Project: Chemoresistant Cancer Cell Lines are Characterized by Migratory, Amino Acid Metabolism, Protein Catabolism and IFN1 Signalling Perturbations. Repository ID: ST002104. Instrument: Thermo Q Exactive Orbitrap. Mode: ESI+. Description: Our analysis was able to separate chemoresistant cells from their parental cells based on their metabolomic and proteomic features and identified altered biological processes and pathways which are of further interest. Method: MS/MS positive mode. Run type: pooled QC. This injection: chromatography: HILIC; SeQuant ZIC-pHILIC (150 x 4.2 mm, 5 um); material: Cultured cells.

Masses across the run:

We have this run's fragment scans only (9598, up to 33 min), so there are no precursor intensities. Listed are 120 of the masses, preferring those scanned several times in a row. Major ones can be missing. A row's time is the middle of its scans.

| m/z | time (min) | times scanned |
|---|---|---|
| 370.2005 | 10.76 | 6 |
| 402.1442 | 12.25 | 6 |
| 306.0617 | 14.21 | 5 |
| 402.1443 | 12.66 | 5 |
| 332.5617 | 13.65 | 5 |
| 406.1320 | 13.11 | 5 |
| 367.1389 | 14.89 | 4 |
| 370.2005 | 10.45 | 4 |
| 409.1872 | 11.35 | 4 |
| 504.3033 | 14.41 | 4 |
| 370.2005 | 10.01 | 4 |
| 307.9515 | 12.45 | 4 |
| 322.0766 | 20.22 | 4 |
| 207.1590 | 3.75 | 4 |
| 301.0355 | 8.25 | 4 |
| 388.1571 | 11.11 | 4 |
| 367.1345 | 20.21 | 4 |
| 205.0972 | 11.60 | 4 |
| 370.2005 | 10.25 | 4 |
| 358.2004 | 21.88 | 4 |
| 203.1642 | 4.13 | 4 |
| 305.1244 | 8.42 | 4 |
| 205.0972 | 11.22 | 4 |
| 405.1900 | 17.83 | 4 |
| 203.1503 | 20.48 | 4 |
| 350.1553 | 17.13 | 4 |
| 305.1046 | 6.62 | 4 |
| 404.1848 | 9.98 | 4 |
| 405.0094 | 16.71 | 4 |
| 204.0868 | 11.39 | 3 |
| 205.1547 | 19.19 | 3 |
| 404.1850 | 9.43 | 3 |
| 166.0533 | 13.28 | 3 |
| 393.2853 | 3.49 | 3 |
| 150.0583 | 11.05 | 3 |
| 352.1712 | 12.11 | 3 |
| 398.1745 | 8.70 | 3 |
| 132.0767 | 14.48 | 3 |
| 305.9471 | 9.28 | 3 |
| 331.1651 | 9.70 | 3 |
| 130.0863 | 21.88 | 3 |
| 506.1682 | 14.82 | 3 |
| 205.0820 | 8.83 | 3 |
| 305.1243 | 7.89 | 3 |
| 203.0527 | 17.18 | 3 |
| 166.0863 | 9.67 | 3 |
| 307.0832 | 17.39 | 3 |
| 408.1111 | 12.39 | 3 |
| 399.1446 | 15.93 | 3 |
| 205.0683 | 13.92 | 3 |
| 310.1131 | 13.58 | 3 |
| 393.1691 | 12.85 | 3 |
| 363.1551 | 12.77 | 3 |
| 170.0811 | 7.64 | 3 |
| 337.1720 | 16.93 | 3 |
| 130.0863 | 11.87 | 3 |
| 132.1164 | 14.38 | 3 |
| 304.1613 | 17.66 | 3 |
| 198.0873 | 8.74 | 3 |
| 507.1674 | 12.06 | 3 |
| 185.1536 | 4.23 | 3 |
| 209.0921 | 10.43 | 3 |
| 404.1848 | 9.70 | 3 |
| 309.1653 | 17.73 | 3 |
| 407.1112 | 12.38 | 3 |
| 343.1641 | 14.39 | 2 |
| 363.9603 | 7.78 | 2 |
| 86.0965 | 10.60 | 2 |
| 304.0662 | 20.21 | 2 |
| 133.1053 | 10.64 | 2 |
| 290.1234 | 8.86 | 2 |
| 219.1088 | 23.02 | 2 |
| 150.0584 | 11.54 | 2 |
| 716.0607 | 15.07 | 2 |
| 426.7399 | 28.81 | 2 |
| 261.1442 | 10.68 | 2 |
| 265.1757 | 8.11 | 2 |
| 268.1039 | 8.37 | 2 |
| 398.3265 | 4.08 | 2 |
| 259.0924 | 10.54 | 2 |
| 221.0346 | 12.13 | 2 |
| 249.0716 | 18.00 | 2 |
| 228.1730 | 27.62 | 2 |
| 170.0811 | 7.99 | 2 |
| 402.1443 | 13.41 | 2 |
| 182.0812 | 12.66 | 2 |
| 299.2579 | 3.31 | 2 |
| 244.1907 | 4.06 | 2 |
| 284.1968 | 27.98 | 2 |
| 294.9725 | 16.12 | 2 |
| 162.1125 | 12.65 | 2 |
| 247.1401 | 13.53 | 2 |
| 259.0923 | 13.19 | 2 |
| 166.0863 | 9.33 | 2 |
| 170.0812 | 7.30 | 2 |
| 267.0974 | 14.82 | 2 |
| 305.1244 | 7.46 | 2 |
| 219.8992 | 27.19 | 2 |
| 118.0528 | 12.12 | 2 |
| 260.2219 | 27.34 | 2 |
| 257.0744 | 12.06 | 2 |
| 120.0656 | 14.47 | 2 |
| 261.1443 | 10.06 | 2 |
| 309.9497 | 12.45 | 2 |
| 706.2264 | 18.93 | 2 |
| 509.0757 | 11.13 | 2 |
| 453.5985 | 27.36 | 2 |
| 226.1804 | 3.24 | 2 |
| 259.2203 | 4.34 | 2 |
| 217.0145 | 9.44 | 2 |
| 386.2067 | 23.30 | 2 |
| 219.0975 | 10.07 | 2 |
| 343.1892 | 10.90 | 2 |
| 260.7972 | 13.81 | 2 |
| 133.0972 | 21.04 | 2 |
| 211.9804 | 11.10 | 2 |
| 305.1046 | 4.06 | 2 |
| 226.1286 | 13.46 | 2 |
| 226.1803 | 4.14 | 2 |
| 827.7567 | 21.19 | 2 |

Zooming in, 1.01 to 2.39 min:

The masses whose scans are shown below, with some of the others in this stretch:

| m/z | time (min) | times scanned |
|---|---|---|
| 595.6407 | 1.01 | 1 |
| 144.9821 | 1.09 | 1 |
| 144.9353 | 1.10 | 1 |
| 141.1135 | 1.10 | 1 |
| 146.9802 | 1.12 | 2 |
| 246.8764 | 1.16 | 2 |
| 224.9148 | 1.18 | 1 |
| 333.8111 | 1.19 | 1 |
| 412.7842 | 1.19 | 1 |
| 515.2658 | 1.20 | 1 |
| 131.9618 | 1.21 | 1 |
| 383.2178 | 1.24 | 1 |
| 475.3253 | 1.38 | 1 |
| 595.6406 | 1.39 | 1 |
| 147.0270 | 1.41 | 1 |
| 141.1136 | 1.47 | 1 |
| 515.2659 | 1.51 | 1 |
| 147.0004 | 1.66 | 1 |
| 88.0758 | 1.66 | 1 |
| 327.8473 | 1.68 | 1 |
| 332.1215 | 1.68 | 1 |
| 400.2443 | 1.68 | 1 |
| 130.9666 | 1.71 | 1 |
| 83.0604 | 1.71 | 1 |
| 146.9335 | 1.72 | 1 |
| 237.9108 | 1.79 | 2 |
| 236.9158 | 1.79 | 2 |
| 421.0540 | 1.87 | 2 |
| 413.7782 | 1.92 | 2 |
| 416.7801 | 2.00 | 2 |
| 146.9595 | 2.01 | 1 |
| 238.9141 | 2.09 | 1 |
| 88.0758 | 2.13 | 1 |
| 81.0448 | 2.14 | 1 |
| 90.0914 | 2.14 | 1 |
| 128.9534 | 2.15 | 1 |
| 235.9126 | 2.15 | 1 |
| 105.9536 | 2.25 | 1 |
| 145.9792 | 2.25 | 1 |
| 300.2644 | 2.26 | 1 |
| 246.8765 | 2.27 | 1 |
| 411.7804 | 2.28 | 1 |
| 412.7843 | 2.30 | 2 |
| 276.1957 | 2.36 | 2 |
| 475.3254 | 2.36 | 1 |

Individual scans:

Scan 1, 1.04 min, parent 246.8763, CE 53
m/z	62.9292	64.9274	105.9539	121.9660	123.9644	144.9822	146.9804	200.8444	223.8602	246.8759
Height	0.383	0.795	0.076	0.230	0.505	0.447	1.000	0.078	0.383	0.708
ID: Reads as inorganic or metal-containing ion. Estimated probability 0.80.

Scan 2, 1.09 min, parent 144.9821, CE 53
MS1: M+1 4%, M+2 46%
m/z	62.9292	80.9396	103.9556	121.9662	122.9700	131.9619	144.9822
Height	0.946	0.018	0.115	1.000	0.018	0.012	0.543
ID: Reads as inorganic or metal-containing ion. Estimated probability 0.80.

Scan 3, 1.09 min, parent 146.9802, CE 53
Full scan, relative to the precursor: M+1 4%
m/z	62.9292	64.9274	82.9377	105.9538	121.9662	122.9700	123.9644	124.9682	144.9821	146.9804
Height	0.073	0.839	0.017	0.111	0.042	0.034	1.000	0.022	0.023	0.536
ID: Reads as inorganic or metal-containing ion. Estimated probability 0.80.

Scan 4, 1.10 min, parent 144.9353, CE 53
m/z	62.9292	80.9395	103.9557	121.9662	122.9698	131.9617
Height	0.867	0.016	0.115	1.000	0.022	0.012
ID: Reads as inorganic or metal-containing ion. Estimated probability 0.80. The spectrum may be mixed.

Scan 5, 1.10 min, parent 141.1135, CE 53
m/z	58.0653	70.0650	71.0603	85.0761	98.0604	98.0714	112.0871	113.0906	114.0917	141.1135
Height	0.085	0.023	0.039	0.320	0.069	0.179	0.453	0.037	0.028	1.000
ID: Formula C6H12N4, ion [M+H]+. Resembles Methenamine (C1N2CN3CN1CN(C2)C3) but not peak for peak; possibly an isomer. Belongs to Organoheterocyclic compounds / Triazinanes.
Assigned peaks: 141.1135 = C6H13N4+ precursor; 112.0871 = C5H10N3+; 98.0714 = C4H8N3+; 85.0761 = C4H9N2+; 71.0603 = C3H7N2+; 58.0653 = C3H8N+

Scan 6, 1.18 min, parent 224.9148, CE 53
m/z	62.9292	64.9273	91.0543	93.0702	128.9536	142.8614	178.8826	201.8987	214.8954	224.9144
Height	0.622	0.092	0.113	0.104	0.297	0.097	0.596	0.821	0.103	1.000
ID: Reads as inorganic or metal-containing ion. Estimated probability 0.80.

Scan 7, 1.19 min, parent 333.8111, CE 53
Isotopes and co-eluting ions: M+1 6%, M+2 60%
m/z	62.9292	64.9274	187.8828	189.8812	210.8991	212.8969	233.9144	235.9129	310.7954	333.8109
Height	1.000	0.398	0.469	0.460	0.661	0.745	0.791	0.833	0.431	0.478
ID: Reads as inorganic or metal-containing ion. Estimated probability 0.80.

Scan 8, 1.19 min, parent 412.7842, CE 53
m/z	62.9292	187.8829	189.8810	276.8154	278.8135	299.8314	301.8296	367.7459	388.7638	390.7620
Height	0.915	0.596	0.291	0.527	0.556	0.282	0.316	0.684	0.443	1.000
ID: Reads as inorganic or metal-containing ion. Estimated probability 0.80.

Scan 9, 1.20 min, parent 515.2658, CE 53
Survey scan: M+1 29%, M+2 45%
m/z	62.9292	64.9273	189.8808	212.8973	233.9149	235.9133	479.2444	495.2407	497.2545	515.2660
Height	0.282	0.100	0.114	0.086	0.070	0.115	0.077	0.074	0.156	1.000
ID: Mass differences fit 2 H2O to 479.2444.

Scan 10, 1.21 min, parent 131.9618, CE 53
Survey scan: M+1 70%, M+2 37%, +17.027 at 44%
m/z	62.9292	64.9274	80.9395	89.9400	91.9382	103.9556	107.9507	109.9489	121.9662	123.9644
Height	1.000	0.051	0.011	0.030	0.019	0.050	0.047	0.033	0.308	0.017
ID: Reads as inorganic or metal-containing ion. Estimated probability 0.80.

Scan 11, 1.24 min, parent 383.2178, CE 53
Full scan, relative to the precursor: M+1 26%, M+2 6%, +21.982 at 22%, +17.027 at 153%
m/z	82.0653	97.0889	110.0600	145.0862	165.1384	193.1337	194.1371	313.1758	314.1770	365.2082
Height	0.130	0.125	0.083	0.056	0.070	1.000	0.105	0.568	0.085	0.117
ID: Tentative composition C19H31N2O6+. Another ion of the same compound would help confirm this. Estimated probability 0.90.
Assigned peaks: 365.2082 = C19H29N2O5+; 313.1758 = C15H25N2O5+; 193.1337 = C11H17N2O+; 165.1384 = C10H17N2+; 145.0862 = C7H13O3+; 110.0600 = C6H8NO+; 82.0653 = C5H8N+

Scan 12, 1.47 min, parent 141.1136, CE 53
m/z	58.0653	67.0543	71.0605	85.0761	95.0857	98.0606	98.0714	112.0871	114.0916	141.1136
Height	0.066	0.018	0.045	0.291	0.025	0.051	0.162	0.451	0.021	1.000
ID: [M+H]+ of C6H12N4. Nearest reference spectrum Methenamine, C1N2CN3CN1CN(C2)C3; the fit is partial, so an isomer is as likely. Belongs to Organoheterocyclic compounds / Triazinanes.
Assigned peaks: 141.1136 = C6H13N4+ precursor; 112.0871 = C5H10N3+; 98.0714 = C4H8N3+; 85.0761 = C4H9N2+; 71.0605 = C3H7N2+; 58.0653 = C3H8N+

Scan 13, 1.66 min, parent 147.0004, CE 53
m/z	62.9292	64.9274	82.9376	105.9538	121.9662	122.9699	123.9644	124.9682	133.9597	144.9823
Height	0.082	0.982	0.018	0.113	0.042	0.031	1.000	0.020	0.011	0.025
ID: Reads as inorganic or metal-containing ion. Estimated probability 0.80. The spectrum may be mixed.

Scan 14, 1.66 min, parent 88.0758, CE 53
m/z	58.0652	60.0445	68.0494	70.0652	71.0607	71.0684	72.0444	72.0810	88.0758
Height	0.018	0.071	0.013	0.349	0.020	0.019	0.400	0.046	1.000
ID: Composition C4H10NO+; not identified further. Estimated probability 0.96.
Assigned peaks: 88.0758 = C4H10NO+ precursor; 72.0444 = C3H6NO+; 70.0652 = C4H8N+; 60.0445 = C2H6NO+; 58.0652 = C3H8N+

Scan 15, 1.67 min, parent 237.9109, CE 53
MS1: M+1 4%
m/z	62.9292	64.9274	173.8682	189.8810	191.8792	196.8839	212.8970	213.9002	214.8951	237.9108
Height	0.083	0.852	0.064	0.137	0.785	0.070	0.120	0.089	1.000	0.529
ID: Reads as inorganic or metal-containing ion. Estimated probability 0.80.

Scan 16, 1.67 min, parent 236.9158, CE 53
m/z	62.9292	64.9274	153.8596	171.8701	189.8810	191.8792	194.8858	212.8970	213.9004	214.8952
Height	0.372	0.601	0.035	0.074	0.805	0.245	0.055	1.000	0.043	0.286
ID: Reads as inorganic or metal-containing ion. Estimated probability 0.80.

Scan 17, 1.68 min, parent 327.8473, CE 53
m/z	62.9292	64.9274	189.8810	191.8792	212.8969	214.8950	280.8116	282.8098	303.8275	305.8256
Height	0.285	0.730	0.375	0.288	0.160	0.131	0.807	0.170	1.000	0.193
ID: Reads as inorganic or metal-containing ion. Estimated probability 0.80.

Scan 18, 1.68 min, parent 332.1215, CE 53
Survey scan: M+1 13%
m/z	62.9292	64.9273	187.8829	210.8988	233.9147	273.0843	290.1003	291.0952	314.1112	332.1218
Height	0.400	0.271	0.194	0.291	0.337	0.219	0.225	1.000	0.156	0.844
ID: Mass differences fit H2O to 314.1112.

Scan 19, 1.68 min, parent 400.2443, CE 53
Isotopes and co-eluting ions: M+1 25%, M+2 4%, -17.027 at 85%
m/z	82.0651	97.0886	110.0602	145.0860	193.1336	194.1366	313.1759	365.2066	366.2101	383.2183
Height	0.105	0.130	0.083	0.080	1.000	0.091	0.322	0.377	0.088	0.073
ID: C19H34N3O6+; most likely C19H30N2O6 as [M+NH4]+. No structure assigned. Estimated probability 0.85.
Assigned peaks: 383.2183 = C19H31N2O6+; 365.2066 = C19H29N2O5+; 313.1759 = C15H25N2O5+; 193.1336 = C11H17N2O+; 145.0860 = C7H13O3+; 110.0602 = C6H8NO+; 82.0651 = C5H8N+

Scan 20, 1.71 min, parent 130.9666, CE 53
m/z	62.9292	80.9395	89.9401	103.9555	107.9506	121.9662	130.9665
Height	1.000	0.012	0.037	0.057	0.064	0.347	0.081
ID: Reads as inorganic or metal-containing ion. Estimated probability 0.80.

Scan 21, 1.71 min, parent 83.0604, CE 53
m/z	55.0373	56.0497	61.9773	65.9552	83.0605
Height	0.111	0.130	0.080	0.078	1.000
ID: C4H7N2+; most likely C4H6N2 as [M+H]+. No structure assigned.

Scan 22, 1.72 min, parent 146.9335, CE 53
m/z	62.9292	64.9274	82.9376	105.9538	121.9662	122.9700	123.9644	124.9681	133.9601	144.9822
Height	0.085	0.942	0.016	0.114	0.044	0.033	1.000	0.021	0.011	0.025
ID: Reads as inorganic or metal-containing ion. Estimated probability 0.80. The spectrum may be mixed.

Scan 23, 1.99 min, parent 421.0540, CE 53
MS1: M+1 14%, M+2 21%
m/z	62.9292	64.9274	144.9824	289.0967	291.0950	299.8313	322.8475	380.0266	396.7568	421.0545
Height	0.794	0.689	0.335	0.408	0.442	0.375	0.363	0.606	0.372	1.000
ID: Reads as inorganic or metal-containing ion. Estimated probability 0.80.

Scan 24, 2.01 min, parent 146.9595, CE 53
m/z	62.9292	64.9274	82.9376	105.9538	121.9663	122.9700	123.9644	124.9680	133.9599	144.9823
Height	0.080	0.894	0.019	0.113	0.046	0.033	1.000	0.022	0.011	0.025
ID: Reads as inorganic or metal-containing ion. Estimated probability 0.80. The spectrum may be mixed.

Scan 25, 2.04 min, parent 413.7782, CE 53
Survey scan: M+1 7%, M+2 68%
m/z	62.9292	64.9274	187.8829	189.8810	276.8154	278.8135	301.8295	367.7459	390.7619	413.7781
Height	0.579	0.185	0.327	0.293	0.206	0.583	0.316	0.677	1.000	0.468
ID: Reads as inorganic or metal-containing ion. Estimated probability 0.80.

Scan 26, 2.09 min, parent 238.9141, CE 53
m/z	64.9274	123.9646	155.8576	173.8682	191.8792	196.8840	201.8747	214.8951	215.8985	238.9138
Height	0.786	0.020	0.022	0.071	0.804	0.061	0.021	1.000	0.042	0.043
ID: Reads as inorganic or metal-containing ion. Estimated probability 0.80.

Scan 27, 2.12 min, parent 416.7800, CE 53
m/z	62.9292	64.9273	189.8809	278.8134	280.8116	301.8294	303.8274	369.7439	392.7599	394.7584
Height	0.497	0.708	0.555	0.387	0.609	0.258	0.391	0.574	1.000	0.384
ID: Reads as inorganic or metal-containing ion. Estimated probability 0.80.

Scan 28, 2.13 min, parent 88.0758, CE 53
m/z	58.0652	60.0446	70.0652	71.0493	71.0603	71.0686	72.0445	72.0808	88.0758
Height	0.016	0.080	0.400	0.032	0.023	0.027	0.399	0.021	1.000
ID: Tentative composition C4H10NO+. The call may need more than this one scan. Estimated probability 0.73.
Assigned peaks: 88.0758 = C4H10NO+ precursor; 72.0445 = C3H6NO+; 71.0493 = C4H7O+; 70.0652 = C4H8N+; 60.0446 = C2H6NO+; 58.0652 = C3H8N+

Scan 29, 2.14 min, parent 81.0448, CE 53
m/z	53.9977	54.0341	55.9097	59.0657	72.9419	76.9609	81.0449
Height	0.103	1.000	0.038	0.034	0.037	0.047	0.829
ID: C4H5N2+; most likely C4H4N2 as [M+H]+. No structure assigned. Estimated probability 0.97.
Assigned peaks: 81.0449 = C4H5N2+ precursor; 54.0341 = C3H4N+
Candidates for C4H4N2 [M+H]+, with the chance of each: Pyrimidine, c1cncnc1: 0.46; Pyrazine, c1cnccn1: 0.26; Pyridazine, c1ccnnc1: 0.10; not listed: 0.18

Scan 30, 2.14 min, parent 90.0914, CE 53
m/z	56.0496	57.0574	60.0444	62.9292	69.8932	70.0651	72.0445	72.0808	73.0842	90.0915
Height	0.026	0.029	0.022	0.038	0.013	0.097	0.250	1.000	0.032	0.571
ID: Composition C4H12NO+; not identified further. Estimated probability 1.00. Likely class: Organonitrogen compounds.
Assigned peaks: 90.0915 = C4H12NO+ precursor; 72.0808 = C4H10N+

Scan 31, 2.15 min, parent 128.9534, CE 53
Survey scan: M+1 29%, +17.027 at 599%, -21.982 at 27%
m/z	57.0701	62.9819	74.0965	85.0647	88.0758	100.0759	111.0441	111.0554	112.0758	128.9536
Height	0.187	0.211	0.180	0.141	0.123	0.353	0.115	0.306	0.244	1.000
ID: No confident match or formula.

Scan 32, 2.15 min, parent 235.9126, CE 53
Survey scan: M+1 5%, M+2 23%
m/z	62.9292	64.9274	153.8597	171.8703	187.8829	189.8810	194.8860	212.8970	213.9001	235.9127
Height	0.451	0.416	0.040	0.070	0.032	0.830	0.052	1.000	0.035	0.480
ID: Reads as inorganic or metal-containing ion. Estimated probability 0.80.

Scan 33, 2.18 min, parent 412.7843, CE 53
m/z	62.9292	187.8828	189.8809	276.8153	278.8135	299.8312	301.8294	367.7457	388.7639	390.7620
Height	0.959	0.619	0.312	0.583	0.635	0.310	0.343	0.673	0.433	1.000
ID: Reads as inorganic or metal-containing ion. Estimated probability 0.80.

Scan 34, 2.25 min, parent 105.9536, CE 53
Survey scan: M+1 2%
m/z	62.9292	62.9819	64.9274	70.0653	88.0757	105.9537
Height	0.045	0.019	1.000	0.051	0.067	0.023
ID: No annotation.

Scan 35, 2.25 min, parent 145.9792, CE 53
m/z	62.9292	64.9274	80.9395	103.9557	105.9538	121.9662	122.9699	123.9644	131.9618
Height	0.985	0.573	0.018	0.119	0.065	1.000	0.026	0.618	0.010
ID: Reads as inorganic or metal-containing ion. Estimated probability 0.80. The spectrum may be mixed.

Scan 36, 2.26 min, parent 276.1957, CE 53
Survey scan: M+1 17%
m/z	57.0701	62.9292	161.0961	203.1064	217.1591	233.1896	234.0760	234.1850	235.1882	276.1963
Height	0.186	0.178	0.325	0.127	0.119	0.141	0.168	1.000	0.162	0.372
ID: C17H26NO2+; most likely C17H25NO2 as [M+H]+. No structure assigned. Estimated probability 0.77.
Assigned peaks: 276.1963 = C17H26NO2+ precursor; 234.1850 = C15H24NO+; 233.1896 = C16H25O+; 217.1591 = C15H21O+; 203.1064 = C13H15O2+; 161.0961 = C11H13O+; 57.0701 = C4H9+

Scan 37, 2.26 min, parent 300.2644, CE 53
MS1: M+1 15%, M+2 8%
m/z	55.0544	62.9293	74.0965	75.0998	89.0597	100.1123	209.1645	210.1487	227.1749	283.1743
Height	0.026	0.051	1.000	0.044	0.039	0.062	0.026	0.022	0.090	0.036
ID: Small ions: 100.1123 C6H14N+, 74.0965 C4H12N+. Candidate ion formulas, none certain: C16H34N3O2+, score 0.49.

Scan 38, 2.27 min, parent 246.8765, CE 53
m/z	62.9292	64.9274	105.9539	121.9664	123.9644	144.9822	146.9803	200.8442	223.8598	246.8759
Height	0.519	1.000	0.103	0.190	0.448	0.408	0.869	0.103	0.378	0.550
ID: Reads as inorganic or metal-containing ion. Estimated probability 0.80.

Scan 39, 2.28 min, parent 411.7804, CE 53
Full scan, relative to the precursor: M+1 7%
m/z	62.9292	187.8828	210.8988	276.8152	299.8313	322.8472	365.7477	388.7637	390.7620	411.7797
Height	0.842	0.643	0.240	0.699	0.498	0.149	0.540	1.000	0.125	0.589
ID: Reads as inorganic or metal-containing ion. Estimated probability 0.80.

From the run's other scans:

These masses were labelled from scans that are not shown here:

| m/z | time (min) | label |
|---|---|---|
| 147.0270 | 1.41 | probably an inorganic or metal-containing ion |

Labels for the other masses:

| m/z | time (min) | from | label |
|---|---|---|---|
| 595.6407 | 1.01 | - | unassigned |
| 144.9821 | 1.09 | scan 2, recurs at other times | probably an inorganic or metal-containing ion (perhaps background, or a peak's tail) |
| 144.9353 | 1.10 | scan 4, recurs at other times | probably an inorganic or metal-containing ion (perhaps background, or a peak's tail) |
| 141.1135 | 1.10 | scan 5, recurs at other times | tentatively Methenamine or an isomer, C6H12N4 [M+H]+, usually a lab contaminant (perhaps background, or a peak's tail) |
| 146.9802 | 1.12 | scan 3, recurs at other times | probably an inorganic or metal-containing ion (perhaps background, or a peak's tail) |
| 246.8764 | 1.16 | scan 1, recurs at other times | probably an inorganic or metal-containing ion (perhaps background, or a peak's tail) |
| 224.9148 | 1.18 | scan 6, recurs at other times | probably an inorganic or metal-containing ion (perhaps background, or a peak's tail) |
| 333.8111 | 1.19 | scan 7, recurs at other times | probably an inorganic or metal-containing ion (perhaps background, or a peak's tail) |
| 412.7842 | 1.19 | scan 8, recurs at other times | probably an inorganic or metal-containing ion (perhaps background, or a peak's tail) |
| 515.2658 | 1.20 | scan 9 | unassigned |
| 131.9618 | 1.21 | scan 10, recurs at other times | probably an inorganic or metal-containing ion (perhaps background, or a peak's tail) |
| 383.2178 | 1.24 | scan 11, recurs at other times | tentatively C19H31N2O6+ (perhaps background, or a peak's tail) |
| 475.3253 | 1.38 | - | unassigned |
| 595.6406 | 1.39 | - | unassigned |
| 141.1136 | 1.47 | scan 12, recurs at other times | tentatively Methenamine or an isomer, C6H12N4 [M+H]+, usually a lab contaminant (perhaps background, or a peak's tail) |
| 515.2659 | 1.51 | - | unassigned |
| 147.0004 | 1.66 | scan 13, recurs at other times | probably an inorganic or metal-containing ion (perhaps background, or a peak's tail) |
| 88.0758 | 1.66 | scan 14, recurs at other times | C4H10NO+ (perhaps background, or a peak's tail) |
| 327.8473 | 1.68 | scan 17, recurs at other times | probably an inorganic or metal-containing ion (perhaps background, or a peak's tail) |
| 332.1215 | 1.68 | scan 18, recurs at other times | unassigned (perhaps background, or a peak's tail) |
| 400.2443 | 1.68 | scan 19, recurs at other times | probably C19H30N2O6 [M+NH4]+ (perhaps background, or a peak's tail) |
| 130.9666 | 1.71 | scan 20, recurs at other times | probably an inorganic or metal-containing ion (perhaps background, or a peak's tail) |
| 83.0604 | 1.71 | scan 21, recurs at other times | probably C4H6N2 [M+H]+ (perhaps background, or a peak's tail) |
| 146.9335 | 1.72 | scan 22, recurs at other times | probably an inorganic or metal-containing ion (perhaps background, or a peak's tail) |
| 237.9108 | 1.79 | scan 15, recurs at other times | probably an inorganic or metal-containing ion (perhaps background, or a peak's tail) |
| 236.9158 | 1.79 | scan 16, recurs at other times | probably an inorganic or metal-containing ion (perhaps background, or a peak's tail) |
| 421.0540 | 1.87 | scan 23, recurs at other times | probably an inorganic or metal-containing ion (perhaps background, or a peak's tail) |
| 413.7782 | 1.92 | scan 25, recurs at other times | probably an inorganic or metal-containing ion (perhaps background, or a peak's tail) |
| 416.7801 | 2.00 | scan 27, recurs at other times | probably an inorganic or metal-containing ion (perhaps background, or a peak's tail) |
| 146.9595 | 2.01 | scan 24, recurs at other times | probably an inorganic or metal-containing ion (perhaps background, or a peak's tail) |
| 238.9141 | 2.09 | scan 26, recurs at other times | probably an inorganic or metal-containing ion (perhaps background, or a peak's tail) |
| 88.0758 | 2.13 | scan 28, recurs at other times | tentatively C4H10NO+ (perhaps background, or a peak's tail) |
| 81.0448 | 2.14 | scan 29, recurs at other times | probably C4H4N2 [M+H]+ (perhaps background, or a peak's tail) |
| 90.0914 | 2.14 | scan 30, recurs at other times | C4H12NO+ (perhaps background, or a peak's tail) |
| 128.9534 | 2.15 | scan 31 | unassigned |
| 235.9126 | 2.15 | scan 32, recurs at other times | probably an inorganic or metal-containing ion (perhaps background, or a peak's tail) |
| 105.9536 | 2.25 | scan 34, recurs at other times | unassigned (perhaps background, or a peak's tail) |
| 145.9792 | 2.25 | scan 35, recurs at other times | probably an inorganic or metal-containing ion (perhaps background, or a peak's tail) |
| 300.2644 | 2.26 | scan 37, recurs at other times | unassigned (perhaps background, or a peak's tail) |
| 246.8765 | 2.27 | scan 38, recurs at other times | probably an inorganic or metal-containing ion (perhaps background, or a peak's tail) |
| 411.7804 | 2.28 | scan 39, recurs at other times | probably an inorganic or metal-containing ion (perhaps background, or a peak's tail) |
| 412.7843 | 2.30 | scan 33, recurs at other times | probably an inorganic or metal-containing ion (perhaps background, or a peak's tail) |
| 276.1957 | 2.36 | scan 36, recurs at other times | probably C17H25NO2 [M+H]+ (perhaps background, or a peak's tail) |
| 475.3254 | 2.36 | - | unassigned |